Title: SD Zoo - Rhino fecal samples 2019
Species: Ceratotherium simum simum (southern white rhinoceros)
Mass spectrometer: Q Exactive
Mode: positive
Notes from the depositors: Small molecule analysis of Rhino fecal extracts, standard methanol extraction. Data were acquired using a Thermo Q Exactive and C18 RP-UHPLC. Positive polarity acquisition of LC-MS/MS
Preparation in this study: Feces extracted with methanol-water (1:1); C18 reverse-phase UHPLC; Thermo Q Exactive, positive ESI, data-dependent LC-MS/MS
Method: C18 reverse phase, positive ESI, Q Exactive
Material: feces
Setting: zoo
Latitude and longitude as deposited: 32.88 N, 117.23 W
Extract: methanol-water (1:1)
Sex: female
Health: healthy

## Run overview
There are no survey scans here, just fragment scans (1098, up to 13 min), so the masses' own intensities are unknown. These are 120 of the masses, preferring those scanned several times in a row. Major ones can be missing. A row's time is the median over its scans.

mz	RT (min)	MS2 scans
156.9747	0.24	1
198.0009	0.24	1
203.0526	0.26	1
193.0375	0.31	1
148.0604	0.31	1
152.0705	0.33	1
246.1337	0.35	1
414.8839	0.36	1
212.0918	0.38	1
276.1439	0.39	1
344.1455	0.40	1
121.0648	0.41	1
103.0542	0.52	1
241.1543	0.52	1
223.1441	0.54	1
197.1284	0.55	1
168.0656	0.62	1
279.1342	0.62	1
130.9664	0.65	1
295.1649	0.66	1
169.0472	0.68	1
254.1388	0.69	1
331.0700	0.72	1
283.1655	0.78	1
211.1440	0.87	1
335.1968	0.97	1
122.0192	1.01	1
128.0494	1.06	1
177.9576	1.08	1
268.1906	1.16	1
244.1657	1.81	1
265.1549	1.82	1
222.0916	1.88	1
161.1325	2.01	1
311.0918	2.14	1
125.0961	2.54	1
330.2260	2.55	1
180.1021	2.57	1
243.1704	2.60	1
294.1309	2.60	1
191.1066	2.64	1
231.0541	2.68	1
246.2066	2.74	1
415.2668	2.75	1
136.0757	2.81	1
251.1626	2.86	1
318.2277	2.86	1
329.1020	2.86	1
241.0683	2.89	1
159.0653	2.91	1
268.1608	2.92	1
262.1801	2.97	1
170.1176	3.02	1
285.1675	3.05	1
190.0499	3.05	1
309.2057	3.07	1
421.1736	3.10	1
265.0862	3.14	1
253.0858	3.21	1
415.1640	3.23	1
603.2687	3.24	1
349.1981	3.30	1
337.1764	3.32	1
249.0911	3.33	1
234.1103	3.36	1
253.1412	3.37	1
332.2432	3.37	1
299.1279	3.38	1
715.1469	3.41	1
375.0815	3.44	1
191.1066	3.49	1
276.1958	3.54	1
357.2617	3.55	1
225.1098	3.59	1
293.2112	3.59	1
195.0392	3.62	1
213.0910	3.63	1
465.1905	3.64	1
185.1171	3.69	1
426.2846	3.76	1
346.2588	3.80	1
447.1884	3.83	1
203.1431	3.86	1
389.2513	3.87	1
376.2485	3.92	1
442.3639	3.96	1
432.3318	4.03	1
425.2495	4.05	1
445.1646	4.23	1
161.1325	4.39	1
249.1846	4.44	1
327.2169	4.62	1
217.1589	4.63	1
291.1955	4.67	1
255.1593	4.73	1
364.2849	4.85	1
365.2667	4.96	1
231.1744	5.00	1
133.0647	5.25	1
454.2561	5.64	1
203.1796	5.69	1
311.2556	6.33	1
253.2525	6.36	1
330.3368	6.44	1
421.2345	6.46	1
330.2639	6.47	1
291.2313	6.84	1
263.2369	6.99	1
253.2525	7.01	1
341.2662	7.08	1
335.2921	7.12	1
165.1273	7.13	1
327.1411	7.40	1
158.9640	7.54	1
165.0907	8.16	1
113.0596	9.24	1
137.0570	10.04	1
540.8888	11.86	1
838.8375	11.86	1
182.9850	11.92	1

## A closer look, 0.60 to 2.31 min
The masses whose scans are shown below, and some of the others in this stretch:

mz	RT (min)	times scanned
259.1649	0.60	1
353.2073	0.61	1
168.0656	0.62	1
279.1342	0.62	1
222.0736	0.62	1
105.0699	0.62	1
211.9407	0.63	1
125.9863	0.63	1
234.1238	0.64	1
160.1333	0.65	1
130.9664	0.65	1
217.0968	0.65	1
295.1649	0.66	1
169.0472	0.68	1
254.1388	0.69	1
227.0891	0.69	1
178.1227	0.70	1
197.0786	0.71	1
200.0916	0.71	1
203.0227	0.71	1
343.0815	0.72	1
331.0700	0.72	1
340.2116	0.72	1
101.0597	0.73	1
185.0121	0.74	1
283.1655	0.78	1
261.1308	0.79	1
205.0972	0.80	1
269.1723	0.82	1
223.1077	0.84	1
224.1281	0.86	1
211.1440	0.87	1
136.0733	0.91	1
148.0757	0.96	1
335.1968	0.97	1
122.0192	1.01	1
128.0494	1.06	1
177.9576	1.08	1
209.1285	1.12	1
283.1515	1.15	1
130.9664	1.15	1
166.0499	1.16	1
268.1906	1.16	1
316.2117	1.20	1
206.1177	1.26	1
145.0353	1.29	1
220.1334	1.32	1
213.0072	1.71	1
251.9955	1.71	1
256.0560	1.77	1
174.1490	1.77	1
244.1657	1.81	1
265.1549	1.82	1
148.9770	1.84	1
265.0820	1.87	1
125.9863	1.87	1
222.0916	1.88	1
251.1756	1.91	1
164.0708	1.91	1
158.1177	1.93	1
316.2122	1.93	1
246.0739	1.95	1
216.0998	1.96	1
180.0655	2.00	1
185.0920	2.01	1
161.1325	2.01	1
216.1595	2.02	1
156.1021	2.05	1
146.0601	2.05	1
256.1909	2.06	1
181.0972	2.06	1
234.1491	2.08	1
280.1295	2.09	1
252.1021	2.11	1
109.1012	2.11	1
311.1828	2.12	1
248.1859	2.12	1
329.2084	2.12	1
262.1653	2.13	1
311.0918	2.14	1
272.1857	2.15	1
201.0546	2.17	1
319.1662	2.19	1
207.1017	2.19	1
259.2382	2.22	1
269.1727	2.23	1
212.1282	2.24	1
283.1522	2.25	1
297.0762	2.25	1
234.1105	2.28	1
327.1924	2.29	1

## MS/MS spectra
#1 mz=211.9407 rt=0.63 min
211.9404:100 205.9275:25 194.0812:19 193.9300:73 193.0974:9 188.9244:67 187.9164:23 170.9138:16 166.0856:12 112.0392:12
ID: Reads as inorganic or metal-containing ion. Confidence 0.80.

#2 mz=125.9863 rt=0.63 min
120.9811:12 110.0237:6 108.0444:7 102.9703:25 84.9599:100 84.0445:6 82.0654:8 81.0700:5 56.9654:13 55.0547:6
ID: Probably not a sample metabolite as such: calcium adduct ion, CaC3H4NO2+. Confidence 0.65.

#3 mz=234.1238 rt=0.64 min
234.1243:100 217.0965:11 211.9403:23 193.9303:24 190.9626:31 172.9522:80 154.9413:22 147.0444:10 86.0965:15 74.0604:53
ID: Best ion formula, uncertain: C12H16N3O2+.

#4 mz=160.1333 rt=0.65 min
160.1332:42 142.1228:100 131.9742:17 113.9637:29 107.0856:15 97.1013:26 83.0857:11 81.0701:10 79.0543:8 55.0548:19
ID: Ion formula C8H18NO2+; adduct and structure open. Confidence 1.00.
Fragment ions:
  160.1332: C8H18NO2+ (precursor)
  142.1228: C8H16NO+
  107.0856: C8H11+
  97.1013: C7H13+
  83.0857: C6H11+
  81.0701: C6H9+
  79.0543: C6H7+
  55.0548: C4H7+

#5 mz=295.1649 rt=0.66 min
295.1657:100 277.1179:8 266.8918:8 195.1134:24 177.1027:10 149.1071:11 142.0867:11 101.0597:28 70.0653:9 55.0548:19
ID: Ion formula C15H23N2O4+; adduct and structure open. Confidence 0.95.
Fragment ions:
  295.1657: C15H23N2O4+ (precursor)
  195.1134: C10H15N2O2+
  177.1027: C10H13N2O+
  149.1071: C9H13N2+
  142.0867: C7H12NO2+
  101.0597: C5H9O2+
  70.0653: C4H8N+
  55.0548: C4H7+

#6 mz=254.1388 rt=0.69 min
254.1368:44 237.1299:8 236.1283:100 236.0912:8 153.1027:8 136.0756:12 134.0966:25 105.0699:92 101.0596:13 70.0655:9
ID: C13H20NO4+; most likely C13H19NO4 as [M+H]+. No structure assigned. Confidence 0.93. Likely class: Benzene and substituted derivatives.
Fragment ions:
  254.1368: C13H20NO4+ (precursor)
  236.1283: C13H18NO3+
  136.0756: C8H10NO+
  134.0966: C9H12N+
  105.0699: C8H9+
  101.0596: C5H9O2+
  70.0655: C4H8N+

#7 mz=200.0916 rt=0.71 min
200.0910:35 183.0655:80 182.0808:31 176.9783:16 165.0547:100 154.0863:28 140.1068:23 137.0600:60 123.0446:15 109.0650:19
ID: Ion formula C9H14NO4+; adduct and structure open. Confidence 1.00.
Fragment ions:
  200.0910: C9H14NO4+ (precursor)
  183.0655: C9H11O4+
  182.0808: C9H12NO3+
  165.0547: C9H9O3+
  154.0863: C8H12NO2+
  137.0600: C8H9O2+
  123.0446: C7H7O2+
  109.0650: C7H9O+

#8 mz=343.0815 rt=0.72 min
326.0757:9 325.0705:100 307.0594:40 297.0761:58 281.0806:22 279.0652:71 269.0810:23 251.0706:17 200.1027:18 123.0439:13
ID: Ion formula C18H15O7+; adduct and structure open. Confidence 1.00.
Fragment ions:
  325.0705: C18H13O6+
  307.0594: C18H11O5+
  297.0761: C17H13O5+
  281.0806: C17H13O4+
  279.0652: C17H11O4+
  269.0810: C16H13O4+
  251.0706: C16H11O3+
  123.0439: C7H7O2+

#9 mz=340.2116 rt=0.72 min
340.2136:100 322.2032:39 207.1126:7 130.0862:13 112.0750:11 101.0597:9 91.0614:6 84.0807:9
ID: C18H30NO5+; most likely C18H29NO5 as [M+H]+. No structure assigned.

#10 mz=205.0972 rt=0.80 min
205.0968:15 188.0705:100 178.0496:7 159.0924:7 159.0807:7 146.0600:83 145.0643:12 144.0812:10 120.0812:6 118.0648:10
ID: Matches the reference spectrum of Tryptophan. Formula C11H12N2O2, ion [M+H]+, structure NC(Cc1c[nH]c2ccccc12)C(=O)O. The isomer O=C(O)CNCc1c[nH]c2ccccc12 fits about as well. Compound class: Organoheterocyclic compounds / Indoles and derivatives.
Fragment ions:
  205.0968: C11H13N2O2+ (precursor)
  188.0705: C11H10NO2+
  159.0924: C10H11N2+
  146.0600: C9H8NO+
  144.0812: C10H10N+
  118.0648: C8H8N+

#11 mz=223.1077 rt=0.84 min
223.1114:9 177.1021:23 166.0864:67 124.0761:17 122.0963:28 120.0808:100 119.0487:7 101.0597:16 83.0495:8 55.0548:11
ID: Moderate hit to Glycyl-L-phenylalanine, NCC(=O)NC(Cc1ccccc1)C(=O)O; C11H14N2O3 as [M+H]+. The formula is firmer than the structure.
Fragment ions:
  177.1021: C10H13N2O+
  166.0864: C9H12NO2+
  122.0963: C8H12N+
  120.0808: C8H10N+
  119.0487: C8H7O+
  101.0597: C5H9O2+
  55.0548: C4H7+

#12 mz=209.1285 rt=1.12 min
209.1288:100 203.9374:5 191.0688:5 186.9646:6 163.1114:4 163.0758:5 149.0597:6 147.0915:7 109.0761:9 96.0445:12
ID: Ion formula C11H17N2O2+; adduct and structure open. Confidence 0.91.
Fragment ions:
  209.1288: C11H17N2O2+ (precursor)
  163.0758: C10H11O2+
  149.0597: C9H9O2+
  147.0915: C9H11N2+
  109.0761: C6H9N2+
  96.0445: C5H6NO+

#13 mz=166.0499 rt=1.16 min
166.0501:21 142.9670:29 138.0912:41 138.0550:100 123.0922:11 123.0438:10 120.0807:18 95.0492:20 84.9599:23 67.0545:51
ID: Ion formula C8H8NO3+; adduct and structure open. Confidence 0.98.
Fragment ions:
  166.0501: C8H8NO3+ (precursor)
  138.0550: C7H8NO2+
  123.0438: C7H7O2+
  95.0492: C6H7O+
  67.0545: C5H7+

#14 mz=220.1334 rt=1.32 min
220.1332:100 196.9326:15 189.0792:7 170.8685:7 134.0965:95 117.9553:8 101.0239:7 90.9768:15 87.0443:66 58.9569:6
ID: Ion formula C13H18NO2+; adduct and structure open. Confidence 0.99.
Fragment ions:
  220.1332: C13H18NO2+ (precursor)
  134.0965: C9H12N+
  87.0443: C4H7O2+

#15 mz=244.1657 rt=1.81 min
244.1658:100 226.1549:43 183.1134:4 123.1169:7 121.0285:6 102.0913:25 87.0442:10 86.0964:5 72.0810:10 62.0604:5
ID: Best ion formula, uncertain: C11H22N3O3+. Confidence 0.77.
Fragment ions:
  244.1658: C11H22N3O3+ (precursor)
  226.1549: C11H20N3O2+
  183.1134: C9H15N2O2+
  123.1169: C9H15+
  121.0285: C7H5O2+
  102.0913: C5H12NO+
  87.0442: C4H7O2+
  86.0964: C5H12N+
  72.0810: C4H10N+
  62.0604: C2H8NO+

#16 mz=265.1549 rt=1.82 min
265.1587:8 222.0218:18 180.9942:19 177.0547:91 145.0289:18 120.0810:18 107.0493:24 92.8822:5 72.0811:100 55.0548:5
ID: [M+H]+ of C14H20N2O3, probably Feruloylputrescine, COc1cc(C=CC(=O)NCCCCN)ccc1O. Confidence 0.90. Likely class: Cinnamic acids and derivatives.
Fragment ions:
  177.0547: C10H9O3+ feruloyl acylium
  145.0289: C9H5O2+
  120.0810: C8H10N+
  107.0493: C7H7O+
  72.0811: C4H10N+
  55.0548: C4H7+
Candidates for C14H20N2O3 [M+H]+, with the chance of each:
  90% Feruloylputrescine, COc1cc(C=CC(=O)NCCCCN)ccc1O
  10% none of these

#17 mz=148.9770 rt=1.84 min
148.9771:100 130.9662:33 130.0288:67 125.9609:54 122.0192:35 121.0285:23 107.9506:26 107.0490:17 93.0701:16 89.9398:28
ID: Probably not a sample metabolite as such: iron adduct ion, FeC2H7NO3+. Confidence 0.97.

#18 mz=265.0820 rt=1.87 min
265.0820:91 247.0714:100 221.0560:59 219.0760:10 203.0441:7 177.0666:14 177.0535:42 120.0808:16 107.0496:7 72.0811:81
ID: Best ion formula, uncertain: C12H13N2O5+. Confidence 0.64.
Fragment ions:
  265.0820: C12H13N2O5+ (precursor)
  247.0714: C12H11N2O4+
  221.0560: C10H9N2O4+
  219.0760: C11H11N2O3+
  177.0666: C9H9N2O2+
  120.0808: C8H10N+
  107.0496: C7H7O+

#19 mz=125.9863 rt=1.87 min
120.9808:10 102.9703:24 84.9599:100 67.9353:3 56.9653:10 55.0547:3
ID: Probably not a sample metabolite as such: calcium adduct ion, CaC3H4NO2+. Confidence 0.65.

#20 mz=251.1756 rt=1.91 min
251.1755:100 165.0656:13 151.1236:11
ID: Best ion formula, uncertain: C14H23N2O2+. A better scan would help confirm this. Confidence 0.87.
Fragment ions:
  251.1755: C14H23N2O2+ (precursor)
  165.0656: C8H9N2O2+
  151.1236: C9H15N2+

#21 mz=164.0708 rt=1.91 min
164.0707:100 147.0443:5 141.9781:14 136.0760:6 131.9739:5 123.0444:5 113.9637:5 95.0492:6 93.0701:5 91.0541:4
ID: Best ion formula, uncertain: C9H10NO2+. A better scan would help confirm this.

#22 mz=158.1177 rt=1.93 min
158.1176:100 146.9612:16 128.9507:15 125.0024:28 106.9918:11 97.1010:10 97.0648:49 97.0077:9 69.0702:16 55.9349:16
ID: Ion formula C8H16NO2+; adduct and structure open. A better scan would help confirm this.

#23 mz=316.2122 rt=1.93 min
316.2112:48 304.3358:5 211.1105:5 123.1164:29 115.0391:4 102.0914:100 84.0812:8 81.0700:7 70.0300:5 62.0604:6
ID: C16H30NO5+; most likely C16H29NO5 as [M+H]+. No structure assigned. Confidence 0.89. Likely class: Fatty Acyls.
Fragment ions:
  316.2112: C16H30NO5+ (precursor)
  123.1164: C9H15+
  115.0391: C5H7O3+
  102.0914: C5H12NO+
  84.0812: C5H10N+
  81.0700: C6H9+
  62.0604: C2H8NO+
Candidates for C16H29NO5 [M+H]+, with the chance of each:
  11% COC(=O)CCC(=O)OCCN1C(C)(C)CC(O)CC1(C)C
  3% CC1(C)CC(OC(=O)CCCC(=O)O)CC(C)(C)N1CCO (in silico)
  3% COC(=O)CCC(=O)OC1CC(C)(C)N(CCO)C(C)(C)C1 (in silico)
  83% none of these

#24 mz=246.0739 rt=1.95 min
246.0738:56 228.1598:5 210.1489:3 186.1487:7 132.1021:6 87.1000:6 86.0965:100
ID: Low-mass fragments fit 132.1021 C6H14NO2+, 86.0965 C5H12N+. Ranked ion formulas (unconfirmed): C6H17NO7P+, score 0.25.

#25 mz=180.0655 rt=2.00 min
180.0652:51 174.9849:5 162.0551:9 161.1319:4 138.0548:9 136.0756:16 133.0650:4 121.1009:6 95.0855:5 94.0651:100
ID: [M+H]+ of C9H9NO3. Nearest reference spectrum 4-Acetamidobenzoic acid, CC(=O)Nc1ccc(C(=O)O)cc1; the fit is partial, so an isomer is as likely. (Benzene and substituted derivatives).
Fragment ions:
  180.0652: C9H10NO3+ (precursor)
  162.0551: C9H8NO2+
  138.0548: C7H8NO2+
  136.0756: C8H10NO+
  94.0651: C6H8N+

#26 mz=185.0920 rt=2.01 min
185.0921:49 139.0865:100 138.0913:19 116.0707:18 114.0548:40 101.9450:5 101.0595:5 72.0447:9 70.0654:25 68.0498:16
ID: C8H13N2O3+; most likely C8H12N2O3 as [M+H]+. No structure assigned. Confidence 0.72.
Fragment ions:
  185.0921: C8H13N2O3+ (precursor)
  139.0865: C7H11N2O+
  116.0707: C5H10NO2+
  114.0548: C5H8NO2+
  101.0595: C5H9O2+
  72.0447: C3H6NO+
  70.0654: C4H8N+
  68.0498: C4H6N+
Candidates for C8H12N2O3 [M+H]+, with the chance of each:
  19% 1-(2-iminopropanoyl)pyrrolidine-2-carboxylic acid, CC(=N)C(=O)N1CCCC1C(=O)O (in silico)
  81% none of these

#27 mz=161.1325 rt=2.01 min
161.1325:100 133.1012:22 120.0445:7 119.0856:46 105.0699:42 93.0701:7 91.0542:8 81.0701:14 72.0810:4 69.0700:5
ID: Ion formula C12H17+; adduct and structure open. Confidence 0.99.
Fragment ions:
  161.1325: C12H17+ (precursor)
  133.1012: C10H13+
  119.0856: C9H11+
  105.0699: C8H9+
  93.0701: C7H9+
  91.0542: C7H7+
  81.0701: C6H9+
  69.0700: C5H9+

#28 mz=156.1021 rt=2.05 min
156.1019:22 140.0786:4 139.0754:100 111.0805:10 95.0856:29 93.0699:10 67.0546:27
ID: Ion formula C8H14NO2+; adduct and structure open. Confidence 0.99.
Fragment ions:
  156.1019: C8H14NO2+ (precursor)
  139.0754: C8H11O2+
  111.0805: C7H11O+
  95.0856: C7H11+
  93.0699: C7H9+
  67.0546: C5H7+

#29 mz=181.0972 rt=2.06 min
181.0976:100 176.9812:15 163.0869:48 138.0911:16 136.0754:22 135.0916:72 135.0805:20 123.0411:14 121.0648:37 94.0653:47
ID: Ion formula C9H13N2O2+; adduct and structure open. Confidence 0.99. Likely class: Carboxylic acids and derivatives.
Fragment ions:
  181.0976: C9H13N2O2+ (precursor)
  163.0869: C9H11N2O+
  138.0911: C8H12NO+
  136.0754: C8H10NO+
  135.0916: C8H11N2+
  121.0648: C8H9O+
  94.0653: C6H8N+

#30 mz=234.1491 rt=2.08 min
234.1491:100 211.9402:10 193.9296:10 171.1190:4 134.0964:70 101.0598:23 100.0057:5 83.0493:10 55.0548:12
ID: Ion formula C14H20NO2+; adduct and structure open. Confidence 1.00.
Fragment ions:
  234.1491: C14H20NO2+ (precursor)
  134.0964: C9H12N+
  101.0598: C5H9O2+
  83.0493: C5H7O+
  55.0548: C4H7+
Candidates, with the chance of each:
  8% O=C(O)CCCC[n+]1ccc2c(c1)CCCC2 as [M]+ (in silico)
  3% 4-(3,4-dihydro-1H-isoquinolin-2-yl)pentanoic acid, CC(CCC(=O)O)N1CCc2ccccc2C1 as [M+H]+
  3% O=C(O)CCCC[n+]1cccc2c1CCCC2 as [M]+ (in silico)
  86% none of these

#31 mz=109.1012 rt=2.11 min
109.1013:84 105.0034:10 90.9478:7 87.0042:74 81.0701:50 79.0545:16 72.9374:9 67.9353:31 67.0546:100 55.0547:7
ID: Ion formula C8H13+; adduct and structure open. Confidence 1.00.
Fragment ions:
  109.1013: C8H13+ (precursor)
  81.0701: C6H9+
  79.0545: C6H7+
  67.0546: C5H7+
  55.0547: C4H7+

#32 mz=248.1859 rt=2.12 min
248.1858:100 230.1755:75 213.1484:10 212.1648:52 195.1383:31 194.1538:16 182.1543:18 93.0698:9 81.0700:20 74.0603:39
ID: C12H26NO4+; most likely C12H25NO4 as [M+H]+. No structure assigned. Confidence 0.95.
Fragment ions:
  248.1858: C12H26NO4+ (precursor)
  230.1755: C12H24NO3+
  213.1484: C12H21O3+
  212.1648: C12H22NO2+
  195.1383: C12H19O2+
  194.1538: C12H20NO+
  182.1543: C11H20NO+
  93.0698: C7H9+
  81.0700: C6H9+
  74.0603: C3H8NO+

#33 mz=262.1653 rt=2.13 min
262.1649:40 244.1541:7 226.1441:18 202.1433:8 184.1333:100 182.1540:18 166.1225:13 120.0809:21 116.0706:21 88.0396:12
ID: Ion formula C12H24NO5+; adduct and structure open. Confidence 1.00.
Fragment ions:
  262.1649: C12H24NO5+ (precursor)
  244.1541: C12H22NO4+
  226.1441: C12H20NO3+
  202.1433: C10H20NO3+
  184.1333: C10H18NO2+
  182.1540: C11H20NO+
  166.1225: C10H16NO+
  120.0809: C8H10N+
  116.0706: C5H10NO2+
  88.0396: C3H6NO2+

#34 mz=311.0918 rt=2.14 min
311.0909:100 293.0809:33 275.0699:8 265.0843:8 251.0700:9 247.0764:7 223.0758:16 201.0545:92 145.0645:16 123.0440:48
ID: Ion formula C18H15O5+; adduct and structure open. Confidence 1.00.
Fragment ions:
  311.0909: C18H15O5+ (precursor)
  293.0809: C18H13O4+
  275.0699: C18H11O3+
  251.0700: C16H11O3+
  247.0764: C17H11O2+
  223.0758: C15H11O2+
  201.0545: C12H9O3+
  145.0645: C10H9O+
  123.0440: C7H7O2+

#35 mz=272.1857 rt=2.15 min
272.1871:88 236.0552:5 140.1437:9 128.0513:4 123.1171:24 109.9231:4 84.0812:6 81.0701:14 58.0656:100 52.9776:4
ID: C14H26NO4+; most likely C14H25NO4 as [M+H]+. No structure assigned. Confidence 0.97. Likely class: Fatty Acyls.
Fragment ions:
  272.1871: C14H26NO4+ (precursor)
  140.1437: C9H18N+
  123.1171: C9H15+
  84.0812: C5H10N+
  81.0701: C6H9+
  58.0656: C3H8N+
Candidates for C14H25NO4 [M+H]+, with the chance of each:
  25% COC(=O)CCC(=O)OC1CC(C)(C)NC(C)(C)C1
  23% CC1(C)CC(OC(=O)CCCC(=O)O)CC(C)(C)N1
  4% CC(CC(=O)OC1CC(C)(C)NC(C)(C)C1)C(=O)O
  48% none of these

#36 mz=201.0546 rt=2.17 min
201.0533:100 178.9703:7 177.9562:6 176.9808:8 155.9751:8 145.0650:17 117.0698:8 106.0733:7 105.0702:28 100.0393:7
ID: Ion formula C12H9O3+; adduct and structure open.

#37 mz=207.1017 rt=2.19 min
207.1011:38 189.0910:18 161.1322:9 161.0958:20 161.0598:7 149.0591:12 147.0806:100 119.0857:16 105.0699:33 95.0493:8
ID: Ion formula C12H15O3+; adduct and structure open. Confidence 1.00.
Fragment ions:
  207.1011: C12H15O3+ (precursor)
  189.0910: C12H13O2+
  161.0958: C11H13O+
  161.0598: C10H9O2+
  149.0591: C9H9O2+
  147.0806: C10H11O+
  119.0857: C9H11+
  105.0699: C8H9+
  95.0493: C6H7O+

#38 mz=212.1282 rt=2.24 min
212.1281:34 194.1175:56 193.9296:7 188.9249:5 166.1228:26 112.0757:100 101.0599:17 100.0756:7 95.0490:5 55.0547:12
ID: Ion formula C11H18NO3+; adduct and structure open. Confidence 1.00.
Fragment ions:
  212.1281: C11H18NO3+ (precursor)
  194.1175: C11H16NO2+
  166.1228: C10H16NO+
  112.0757: C6H10NO+
  101.0599: C5H9O2+
  100.0756: C5H10NO+
  95.0490: C6H7O+
  55.0547: C4H7+

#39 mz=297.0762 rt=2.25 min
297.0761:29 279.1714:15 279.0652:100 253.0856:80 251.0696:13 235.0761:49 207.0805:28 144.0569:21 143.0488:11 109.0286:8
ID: C17H13O5+; most likely C17H12O5 as [M+H]+. No structure assigned. Confidence 0.97. Likely class: Naphthalenes.
Fragment ions:
  297.0761: C17H13O5+ (precursor)
  279.0652: C17H11O4+
  253.0856: C16H13O3+
  251.0696: C16H11O3+
  235.0761: C16H11O2+
  207.0805: C15H11O+
  144.0569: C10H8O+•
  143.0488: C10H7O+
  109.0286: C6H5O2+

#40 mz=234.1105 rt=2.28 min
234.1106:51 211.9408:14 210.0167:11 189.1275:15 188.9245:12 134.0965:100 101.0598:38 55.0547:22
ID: Ion formula C11H17NNaO3+; adduct and structure open. This ion alone may not settle the call. Confidence 0.95.
Fragment ions:
  234.1106: C11H17NNaO3+ (precursor)
  134.0965: C9H12N+
  101.0598: C5H9O2+
  55.0547: C4H7+

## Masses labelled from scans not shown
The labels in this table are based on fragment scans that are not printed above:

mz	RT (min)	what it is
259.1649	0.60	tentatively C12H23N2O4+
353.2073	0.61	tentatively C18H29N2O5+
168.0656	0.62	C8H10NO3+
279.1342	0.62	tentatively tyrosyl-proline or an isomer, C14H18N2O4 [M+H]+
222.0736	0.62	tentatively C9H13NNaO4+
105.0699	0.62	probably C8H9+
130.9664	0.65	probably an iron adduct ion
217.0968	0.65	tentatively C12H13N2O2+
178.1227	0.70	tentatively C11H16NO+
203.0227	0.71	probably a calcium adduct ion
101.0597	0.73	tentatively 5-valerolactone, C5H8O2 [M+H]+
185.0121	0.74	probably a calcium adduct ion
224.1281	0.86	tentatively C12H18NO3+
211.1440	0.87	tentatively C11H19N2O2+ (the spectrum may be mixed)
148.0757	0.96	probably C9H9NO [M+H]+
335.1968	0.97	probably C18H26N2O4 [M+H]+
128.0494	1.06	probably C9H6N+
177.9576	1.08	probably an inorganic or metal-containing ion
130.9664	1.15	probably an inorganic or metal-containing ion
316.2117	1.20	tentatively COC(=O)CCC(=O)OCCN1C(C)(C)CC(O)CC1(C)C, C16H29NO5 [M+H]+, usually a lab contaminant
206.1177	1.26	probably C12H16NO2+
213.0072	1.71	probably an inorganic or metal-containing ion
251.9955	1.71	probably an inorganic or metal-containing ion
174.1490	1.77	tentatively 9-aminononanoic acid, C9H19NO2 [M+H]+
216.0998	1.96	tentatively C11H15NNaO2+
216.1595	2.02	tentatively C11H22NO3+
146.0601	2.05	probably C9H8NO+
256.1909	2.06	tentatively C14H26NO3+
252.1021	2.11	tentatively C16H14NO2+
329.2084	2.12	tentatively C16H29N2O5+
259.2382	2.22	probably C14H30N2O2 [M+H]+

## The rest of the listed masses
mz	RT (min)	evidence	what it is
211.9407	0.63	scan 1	probably an inorganic or metal-containing ion
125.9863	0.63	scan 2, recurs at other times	probably a calcium adduct ion (perhaps background, or a peak's tail)
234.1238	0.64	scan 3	tentatively C12H16N3O2+
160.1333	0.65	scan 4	C8H18NO2+
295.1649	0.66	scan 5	C15H23N2O4+
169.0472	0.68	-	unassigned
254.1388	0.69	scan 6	probably C13H19NO4 [M+H]+
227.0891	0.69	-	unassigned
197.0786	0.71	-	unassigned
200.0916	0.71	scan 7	C9H14NO4+
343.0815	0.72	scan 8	C18H15O7+
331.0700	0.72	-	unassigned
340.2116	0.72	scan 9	probably C18H29NO5 [M+H]+
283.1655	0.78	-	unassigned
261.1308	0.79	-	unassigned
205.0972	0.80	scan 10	putatively Tryptophan or an isomer, C11H12N2O2 [M+H]+
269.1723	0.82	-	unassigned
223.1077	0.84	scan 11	tentatively Glycyl-L-phenylalanine or an isomer, C11H14N2O3 [M+H]+
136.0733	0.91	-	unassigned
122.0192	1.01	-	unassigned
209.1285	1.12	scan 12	C11H17N2O2+
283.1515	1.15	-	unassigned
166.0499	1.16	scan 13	C8H8NO3+
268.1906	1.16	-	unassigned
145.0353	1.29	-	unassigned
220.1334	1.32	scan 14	C13H18NO2+
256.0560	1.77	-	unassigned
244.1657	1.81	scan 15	tentatively C11H22N3O3+
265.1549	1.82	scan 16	likely Feruloylputrescine, C14H20N2O3 [M+H]+
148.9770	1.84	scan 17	probably an iron adduct ion
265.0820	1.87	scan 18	tentatively C12H13N2O5+
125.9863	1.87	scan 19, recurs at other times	probably a calcium adduct ion (perhaps background, or a peak's tail)
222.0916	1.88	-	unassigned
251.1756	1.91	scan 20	tentatively C14H23N2O2+
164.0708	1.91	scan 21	tentatively C9H10NO2+
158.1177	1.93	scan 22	probably C8H16NO2+
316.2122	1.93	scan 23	probably C16H29NO5 [M+H]+
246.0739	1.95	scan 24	unassigned
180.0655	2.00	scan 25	tentatively 4-Acetamidobenzoic acid or an isomer, C9H9NO3 [M+H]+
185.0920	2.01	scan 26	probably C8H12N2O3 [M+H]+
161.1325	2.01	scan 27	C12H17+
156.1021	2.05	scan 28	C8H14NO2+
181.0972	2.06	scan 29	C9H13N2O2+
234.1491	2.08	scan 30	C14H20NO2+
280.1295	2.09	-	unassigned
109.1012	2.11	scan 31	C8H13+
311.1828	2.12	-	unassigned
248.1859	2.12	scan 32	probably C12H25NO4 [M+H]+
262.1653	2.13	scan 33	C12H24NO5+
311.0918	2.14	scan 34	C18H15O5+
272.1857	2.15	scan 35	probably C14H25NO4 [M+H]+
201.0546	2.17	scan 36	probably C12H9O3+
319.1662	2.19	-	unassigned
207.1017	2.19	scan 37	C12H15O3+
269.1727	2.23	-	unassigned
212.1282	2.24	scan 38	C11H18NO3+
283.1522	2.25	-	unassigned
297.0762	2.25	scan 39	probably C17H12O5 [M+H]+
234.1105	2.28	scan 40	probably C11H17NNaO3+
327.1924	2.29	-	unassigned